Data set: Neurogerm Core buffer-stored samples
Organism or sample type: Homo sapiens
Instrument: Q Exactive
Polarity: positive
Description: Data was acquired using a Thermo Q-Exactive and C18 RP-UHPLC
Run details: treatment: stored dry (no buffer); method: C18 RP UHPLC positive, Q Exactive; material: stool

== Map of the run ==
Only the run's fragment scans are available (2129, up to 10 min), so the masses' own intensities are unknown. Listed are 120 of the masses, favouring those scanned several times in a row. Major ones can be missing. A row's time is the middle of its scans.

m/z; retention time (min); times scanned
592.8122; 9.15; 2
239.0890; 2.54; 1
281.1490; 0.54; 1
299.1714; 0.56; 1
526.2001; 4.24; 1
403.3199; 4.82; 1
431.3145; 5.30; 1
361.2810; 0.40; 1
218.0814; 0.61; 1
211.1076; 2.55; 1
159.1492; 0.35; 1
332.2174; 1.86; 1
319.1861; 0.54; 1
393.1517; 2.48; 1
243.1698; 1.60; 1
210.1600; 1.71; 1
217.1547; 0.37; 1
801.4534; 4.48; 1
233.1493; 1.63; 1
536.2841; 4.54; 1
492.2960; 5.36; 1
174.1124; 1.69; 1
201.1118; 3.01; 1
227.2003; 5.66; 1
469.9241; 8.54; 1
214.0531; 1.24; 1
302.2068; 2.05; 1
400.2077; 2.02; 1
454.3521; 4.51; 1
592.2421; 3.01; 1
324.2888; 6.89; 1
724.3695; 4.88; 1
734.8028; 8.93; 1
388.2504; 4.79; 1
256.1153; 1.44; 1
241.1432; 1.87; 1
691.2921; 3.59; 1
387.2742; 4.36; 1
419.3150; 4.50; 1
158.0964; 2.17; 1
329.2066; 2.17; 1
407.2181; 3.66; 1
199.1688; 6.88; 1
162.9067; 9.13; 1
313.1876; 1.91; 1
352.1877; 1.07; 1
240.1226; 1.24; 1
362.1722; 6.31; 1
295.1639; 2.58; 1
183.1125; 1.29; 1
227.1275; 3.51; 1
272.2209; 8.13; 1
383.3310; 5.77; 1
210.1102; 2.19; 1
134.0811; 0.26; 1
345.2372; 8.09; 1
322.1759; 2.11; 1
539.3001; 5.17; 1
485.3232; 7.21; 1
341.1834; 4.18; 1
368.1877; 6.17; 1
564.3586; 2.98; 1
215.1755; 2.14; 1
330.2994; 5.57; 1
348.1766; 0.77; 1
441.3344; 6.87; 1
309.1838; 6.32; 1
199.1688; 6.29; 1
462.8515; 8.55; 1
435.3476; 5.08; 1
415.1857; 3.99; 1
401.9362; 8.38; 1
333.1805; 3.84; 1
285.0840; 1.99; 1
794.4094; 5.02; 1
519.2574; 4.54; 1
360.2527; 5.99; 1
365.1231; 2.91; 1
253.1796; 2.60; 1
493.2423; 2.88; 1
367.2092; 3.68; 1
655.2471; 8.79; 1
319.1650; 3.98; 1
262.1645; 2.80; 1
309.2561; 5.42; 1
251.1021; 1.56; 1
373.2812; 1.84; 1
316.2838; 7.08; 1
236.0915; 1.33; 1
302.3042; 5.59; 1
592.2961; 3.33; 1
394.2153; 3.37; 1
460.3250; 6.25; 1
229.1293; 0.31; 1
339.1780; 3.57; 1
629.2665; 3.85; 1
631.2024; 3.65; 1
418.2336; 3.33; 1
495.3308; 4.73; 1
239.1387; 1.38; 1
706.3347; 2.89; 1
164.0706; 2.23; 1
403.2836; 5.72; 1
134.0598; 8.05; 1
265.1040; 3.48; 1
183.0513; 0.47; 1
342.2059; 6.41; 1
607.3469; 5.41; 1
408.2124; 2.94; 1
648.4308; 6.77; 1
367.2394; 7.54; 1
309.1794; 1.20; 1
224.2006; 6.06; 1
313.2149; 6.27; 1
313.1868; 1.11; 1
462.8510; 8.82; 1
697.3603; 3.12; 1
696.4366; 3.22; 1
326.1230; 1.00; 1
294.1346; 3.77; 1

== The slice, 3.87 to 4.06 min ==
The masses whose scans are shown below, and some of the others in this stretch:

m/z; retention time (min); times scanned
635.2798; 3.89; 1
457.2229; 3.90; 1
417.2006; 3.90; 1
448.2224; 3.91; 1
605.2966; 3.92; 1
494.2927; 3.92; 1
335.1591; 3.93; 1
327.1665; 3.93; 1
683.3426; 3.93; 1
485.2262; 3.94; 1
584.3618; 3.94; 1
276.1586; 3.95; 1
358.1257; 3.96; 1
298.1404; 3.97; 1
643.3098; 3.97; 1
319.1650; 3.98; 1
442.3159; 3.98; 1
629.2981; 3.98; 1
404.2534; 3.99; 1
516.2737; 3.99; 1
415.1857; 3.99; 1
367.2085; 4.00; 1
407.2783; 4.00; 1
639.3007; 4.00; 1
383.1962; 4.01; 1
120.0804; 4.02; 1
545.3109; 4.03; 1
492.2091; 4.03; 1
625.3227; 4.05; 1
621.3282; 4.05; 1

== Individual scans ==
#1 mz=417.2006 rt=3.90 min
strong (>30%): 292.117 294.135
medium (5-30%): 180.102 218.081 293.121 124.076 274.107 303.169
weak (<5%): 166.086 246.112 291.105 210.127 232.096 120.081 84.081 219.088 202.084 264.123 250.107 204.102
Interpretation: Reads as metal adduct ion. Estimated probability 0.56.

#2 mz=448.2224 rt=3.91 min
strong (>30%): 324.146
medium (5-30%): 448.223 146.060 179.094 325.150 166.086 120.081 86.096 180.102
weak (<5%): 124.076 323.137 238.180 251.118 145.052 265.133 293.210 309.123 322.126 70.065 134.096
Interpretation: By mass alone: 120.081 C8H10N+, 86.096 C5H12N+. Formula candidates: C26H30N3O4+ 0.48.

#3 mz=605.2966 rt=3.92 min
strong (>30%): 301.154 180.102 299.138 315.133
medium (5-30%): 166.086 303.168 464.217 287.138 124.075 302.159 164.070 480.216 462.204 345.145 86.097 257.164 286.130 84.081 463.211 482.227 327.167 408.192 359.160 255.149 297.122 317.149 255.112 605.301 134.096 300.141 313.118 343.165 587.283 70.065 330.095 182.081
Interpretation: Likely formula C33H40N4O7 ([M+H]+, ion C33H41N4O7+). Estimated probability 0.76. Likely class: Tetrapyrroles and derivatives.
Peaks: 605.301: C33H41N4O7+ precursor; 587.283: C33H39N4O6+ loss of H2O; 482.227: C26H32N3O6+; 480.216: C31H30NO4+; 464.217: C26H30N3O5+; 463.211: C28H31O6+; 408.192: C23H26N3O4+; 359.160: C19H23N2O5+; 345.145: C18H21N2O5+; 343.165: C19H23N2O4+; 317.149: C17H21N2O4+; 315.133: C17H19N2O4+; 313.118: C17H17N2O4+; 301.154: C17H21N2O3+; 299.138: C17H19N2O3+; 297.122: C17H17N2O3+; 287.138: C16H19N2O3+; 257.164: C16H21N2O+; 255.149: C16H19N2O+; 255.112: C15H15N2O2+; 182.081: C9H12NO3+; 180.102: C10H14NO2+; 166.086: C9H12NO2+; 164.070: C9H10NO2+; 134.096: C9H12N+; 124.075: C7H10NO+; 86.097: C5H12N+; 84.081: C5H10N+; 70.065: C4H8N+

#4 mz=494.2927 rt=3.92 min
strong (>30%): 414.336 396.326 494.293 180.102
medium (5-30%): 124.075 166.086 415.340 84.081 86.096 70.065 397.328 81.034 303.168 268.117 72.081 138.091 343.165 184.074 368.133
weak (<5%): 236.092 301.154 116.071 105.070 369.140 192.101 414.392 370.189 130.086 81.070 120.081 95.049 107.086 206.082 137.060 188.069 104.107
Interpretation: Tentative composition C27H44NO5S+. This scan alone may not settle the call. Estimated probability 0.75.
Peaks: 494.293: C27H44NO5S+ precursor; 414.336: C27H44NO2+ loss of SO3; 396.326: C27H42NO+ loss of H2O4S; 268.117: C13H18NO5+; 180.102: C10H14NO2+; 166.086: C9H12NO2+; 138.091: C8H12NO+; 124.075: C7H10NO+; 86.096: C5H12N+; 84.081: C5H10N+; 81.034: C5H5O+; 72.081: C4H10N+; 70.065: C4H8N+

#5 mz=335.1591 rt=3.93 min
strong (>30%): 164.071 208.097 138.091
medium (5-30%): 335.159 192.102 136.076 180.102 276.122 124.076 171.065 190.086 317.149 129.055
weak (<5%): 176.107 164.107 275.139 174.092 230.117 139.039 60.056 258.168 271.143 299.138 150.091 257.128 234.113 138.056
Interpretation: Likely formula C17H22N2O5 ([M+H]+, ion C17H23N2O5+). Estimated probability 0.80.
Peaks: 335.159: C17H23N2O5+ precursor; 317.149: C17H21N2O4+ loss of H2O; 276.122: C15H18NO4+ loss of C2H5NO; 208.097: C11H14NO3+; 192.102: C11H14NO2+; 190.086: C11H12NO2+; 180.102: C10H14NO2+; 176.107: C11H14NO+; 171.065: C8H11O4+; 164.107: C10H14NO+; 164.071: C9H10NO2+; 138.091: C8H12NO+; 136.076: C8H10NO+; 129.055: C6H9O3+; 124.076: C7H10NO+

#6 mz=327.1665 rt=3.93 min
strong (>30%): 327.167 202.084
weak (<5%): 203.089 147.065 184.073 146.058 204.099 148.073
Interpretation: Tentative composition C17H24N2NaO3+. Estimated probability 0.69.
Peaks: 327.167: C17H24N2NaO3+ precursor; 202.084: C10H13NNaO2+

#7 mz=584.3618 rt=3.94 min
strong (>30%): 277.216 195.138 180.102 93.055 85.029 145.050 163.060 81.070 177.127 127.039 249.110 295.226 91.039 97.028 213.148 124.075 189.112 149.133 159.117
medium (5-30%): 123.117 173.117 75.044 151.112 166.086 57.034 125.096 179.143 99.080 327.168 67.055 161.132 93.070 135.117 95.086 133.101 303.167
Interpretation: Tentative composition C27H54NO12+. Estimated probability 0.74.
Peaks: 295.226: C18H31O3+; 277.216: C18H29O2+; 213.148: C12H21O3+; 195.138: C12H19O2+; 189.112: C9H17O4+; 180.102: C10H14NO2+; 179.143: C12H19O+; 177.127: C12H17O+; 173.117: C9H17O3+; 166.086: C9H12NO2+; 163.060: C6H11O5+; 161.132: C12H17+; 159.117: C12H15+; 151.112: C10H15O+; 149.133: C11H17+; 145.050: C6H9O4+; 135.117: C10H15+; 133.101: C10H13+; 127.039: C6H7O3+; 125.096: C8H13O+; 123.117: C9H15+; 99.080: C6H11O+; 97.028: C5H5O2+; 95.086: C7H11+; 93.070: C7H9+; 93.055: C3H9O3+; 91.039: C3H7O3+; 85.029: C4H5O2+; 81.070: C6H9+; 75.044: C3H7O2+; 67.055: C5H7+; 57.034: C3H5O+

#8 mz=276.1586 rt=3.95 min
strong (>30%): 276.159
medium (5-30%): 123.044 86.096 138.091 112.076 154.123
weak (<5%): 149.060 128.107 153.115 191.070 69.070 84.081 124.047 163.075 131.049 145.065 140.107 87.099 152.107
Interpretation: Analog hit: Piperanine | O=C(C=CCCc1ccc2c(c1)OCO2)N1CCCCC1 | [M+H]+ | delta -12.0000 | -C. Ion C16H22NO3+, neutral C16H21NO3. The formula is firmer than the structure.
Peaks: 276.159: C16H22NO3+ precursor; 191.070: C11H11O3+ loss of C5H11N; 163.075: C10H11O2+; 154.123: C9H16NO+; 152.107: C9H14NO+; 149.060: C9H9O2+; 145.065: C10H9O+; 140.107: C8H14NO+; 138.091: C8H12NO+; 131.049: C9H7O+; 128.107: C7H14NO+; 123.044: C7H7O2+; 112.076: C6H10NO+; 86.096: C5H12N+; 84.081: C5H10N+; 69.070: C5H9+

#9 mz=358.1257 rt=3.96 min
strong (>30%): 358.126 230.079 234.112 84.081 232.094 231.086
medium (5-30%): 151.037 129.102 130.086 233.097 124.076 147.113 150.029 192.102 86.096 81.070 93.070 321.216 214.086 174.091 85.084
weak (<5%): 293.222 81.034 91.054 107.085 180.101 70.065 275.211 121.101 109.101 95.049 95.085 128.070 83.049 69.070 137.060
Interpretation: Tentative composition C17H21NNaO6+. This ion alone may not settle the call. Estimated probability 0.75.
Peaks: 358.126: C17H21NNaO6+ precursor; 234.112: C13H16NO3+; 232.094: C11H15NNaO3+; 231.086: C10H15O6+; 230.079: C11H13NNaO3+; 214.086: C13H12NO2+; 192.102: C11H14NO2+; 174.091: C11H12NO+; 151.037: C6H8NaO3+; 130.086: C6H12NO2+; 124.076: C7H10NO+; 107.085: C8H11+; 93.070: C7H9+; 91.054: C7H7+; 86.096: C5H12N+; 84.081: C5H10N+; 81.070: C6H9+; 81.034: C5H5O+

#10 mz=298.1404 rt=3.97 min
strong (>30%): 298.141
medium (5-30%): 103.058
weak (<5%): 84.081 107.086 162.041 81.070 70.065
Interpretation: Comes out with scan 8, and together they fit one molecule, C16H21NO3, as [M+H]+ there and [M+Na]+ here. So this ion is probably C16H21NNaO3+.

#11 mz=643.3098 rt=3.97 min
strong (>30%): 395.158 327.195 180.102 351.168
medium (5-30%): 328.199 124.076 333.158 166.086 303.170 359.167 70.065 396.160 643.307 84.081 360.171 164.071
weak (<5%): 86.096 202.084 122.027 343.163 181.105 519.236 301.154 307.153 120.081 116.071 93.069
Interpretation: Tentative composition C34H44N4NaO7+. This ion alone may not settle the call. Estimated probability 0.70.
Peaks: 643.307: C34H44N4NaO7+ precursor; 359.167: C16H24N4NaO4+; 333.158: C19H22N2NaO2+; 327.195: C21H27O3+; 180.102: C10H14NO2+; 166.086: C9H12NO2+; 164.071: C9H10NO2+; 124.076: C7H10NO+; 84.081: C5H10N+; 70.065: C4H8N+

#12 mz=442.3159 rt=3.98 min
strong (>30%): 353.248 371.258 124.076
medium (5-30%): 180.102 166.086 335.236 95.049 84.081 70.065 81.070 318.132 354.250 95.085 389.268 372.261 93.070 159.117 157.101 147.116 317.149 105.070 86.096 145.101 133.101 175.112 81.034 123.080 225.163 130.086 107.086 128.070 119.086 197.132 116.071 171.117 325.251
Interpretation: Tentative composition C24H44NO6+. Estimated probability 0.84. Likely class: Steroids and steroid derivatives.
Peaks: 389.268: C24H37O4+ loss of 2 H2O + NH3; 371.258: C24H35O3+; 353.248: C24H33O2+; 325.251: C23H33O+; 225.163: C17H21+; 197.132: C15H17+; 180.102: C10H14NO2+; 175.112: C12H15O+; 171.117: C13H15+; 166.086: C9H12NO2+; 159.117: C12H15+; 157.101: C12H13+; 147.116: C11H15+; 145.101: C11H13+; 133.101: C10H13+; 123.080: C8H11O+; 119.086: C9H11+; 107.086: C8H11+; 105.070: C8H9+; 95.085: C7H11+; 95.049: C6H7O+; 93.070: C7H9+; 81.070: C6H9+; 81.034: C5H5O+

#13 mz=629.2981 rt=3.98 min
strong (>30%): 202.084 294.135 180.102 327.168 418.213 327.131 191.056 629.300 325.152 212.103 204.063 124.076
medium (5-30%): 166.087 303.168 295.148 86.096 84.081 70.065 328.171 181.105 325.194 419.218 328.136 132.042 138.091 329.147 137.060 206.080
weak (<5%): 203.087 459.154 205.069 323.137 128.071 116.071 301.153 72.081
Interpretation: By mass alone: 124.076 C7H10NO+, 86.096 C5H12N+, 84.081 C5H10N+, 70.065 C4H8N+. Possible markers: 86.096 (leucine or isoleucine immonium), 84.081 (lysine or pipecolate immonium), 70.065 (proline immonium).

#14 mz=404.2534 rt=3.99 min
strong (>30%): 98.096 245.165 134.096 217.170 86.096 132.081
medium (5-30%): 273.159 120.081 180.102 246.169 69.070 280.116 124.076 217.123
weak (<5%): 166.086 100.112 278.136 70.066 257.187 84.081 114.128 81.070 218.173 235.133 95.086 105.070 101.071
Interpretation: By mass alone: 134.096 C9H12N+, 132.081 C9H10N+, 124.076 C7H10NO+, 120.081 C8H10N+, 98.096 C6H12N+, 86.096 C5H12N+, 69.070 C5H9+. Possible markers: 86.096 (leucine or isoleucine immonium). Formula candidates: C22H34N3O4+ 0.45.

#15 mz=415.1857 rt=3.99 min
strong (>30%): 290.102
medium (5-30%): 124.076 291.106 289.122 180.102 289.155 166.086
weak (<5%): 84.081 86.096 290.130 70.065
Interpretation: Tentative composition C22H27N2O6+. Estimated probability 0.50.
Peaks: 290.102: C15H16NO5+; 289.155: C16H21N2O3+; 289.122: C20H17O2+; 180.102: C10H14NO2+; 166.086: C9H12NO2+; 124.076: C7H10NO+; 86.096: C5H12N+; 84.081: C5H10N+

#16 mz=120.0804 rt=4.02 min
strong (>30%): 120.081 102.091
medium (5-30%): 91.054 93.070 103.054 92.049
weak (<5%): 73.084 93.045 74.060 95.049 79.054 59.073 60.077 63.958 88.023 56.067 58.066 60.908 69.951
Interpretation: Tentative composition C8H10N+. Possibly formed in the source.

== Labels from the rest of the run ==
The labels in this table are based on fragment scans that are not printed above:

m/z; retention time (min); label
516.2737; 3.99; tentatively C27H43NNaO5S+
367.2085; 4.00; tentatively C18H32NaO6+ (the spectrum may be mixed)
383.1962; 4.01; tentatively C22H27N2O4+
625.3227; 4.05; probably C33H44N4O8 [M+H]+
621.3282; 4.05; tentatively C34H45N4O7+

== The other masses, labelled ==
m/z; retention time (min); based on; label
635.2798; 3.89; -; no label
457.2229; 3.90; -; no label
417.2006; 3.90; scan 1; probably a metal adduct ion
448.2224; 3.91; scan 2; no label
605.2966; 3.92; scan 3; probably C33H40N4O7 [M+H]+
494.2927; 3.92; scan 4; tentatively C27H44NO5S+
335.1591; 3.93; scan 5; probably C17H22N2O5 [M+H]+
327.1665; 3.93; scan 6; tentatively C17H24N2NaO3+
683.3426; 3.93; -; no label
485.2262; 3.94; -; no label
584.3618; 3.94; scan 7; tentatively C27H54NO12+
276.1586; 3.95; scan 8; probably C16H21NO3 [M+H]+
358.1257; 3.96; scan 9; tentatively C17H21NNaO6+
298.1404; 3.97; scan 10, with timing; probably [M+Na]+ of the molecule that gives 276.1586 (C16H21NO3)
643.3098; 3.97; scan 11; tentatively C34H44N4NaO7+
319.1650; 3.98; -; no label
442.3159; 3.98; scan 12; tentatively C24H44NO6+
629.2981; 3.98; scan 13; no label
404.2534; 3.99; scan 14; no label
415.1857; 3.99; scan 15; tentatively C22H27N2O6+
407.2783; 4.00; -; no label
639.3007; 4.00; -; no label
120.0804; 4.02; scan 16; tentatively C8H10N+
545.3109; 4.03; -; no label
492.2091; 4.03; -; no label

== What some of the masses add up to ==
- At 3.95 min, 2 masses probably come from one molecule, C16H21NO3: 276.1586 [M+H]+ and 298.1404 [M+Na]+.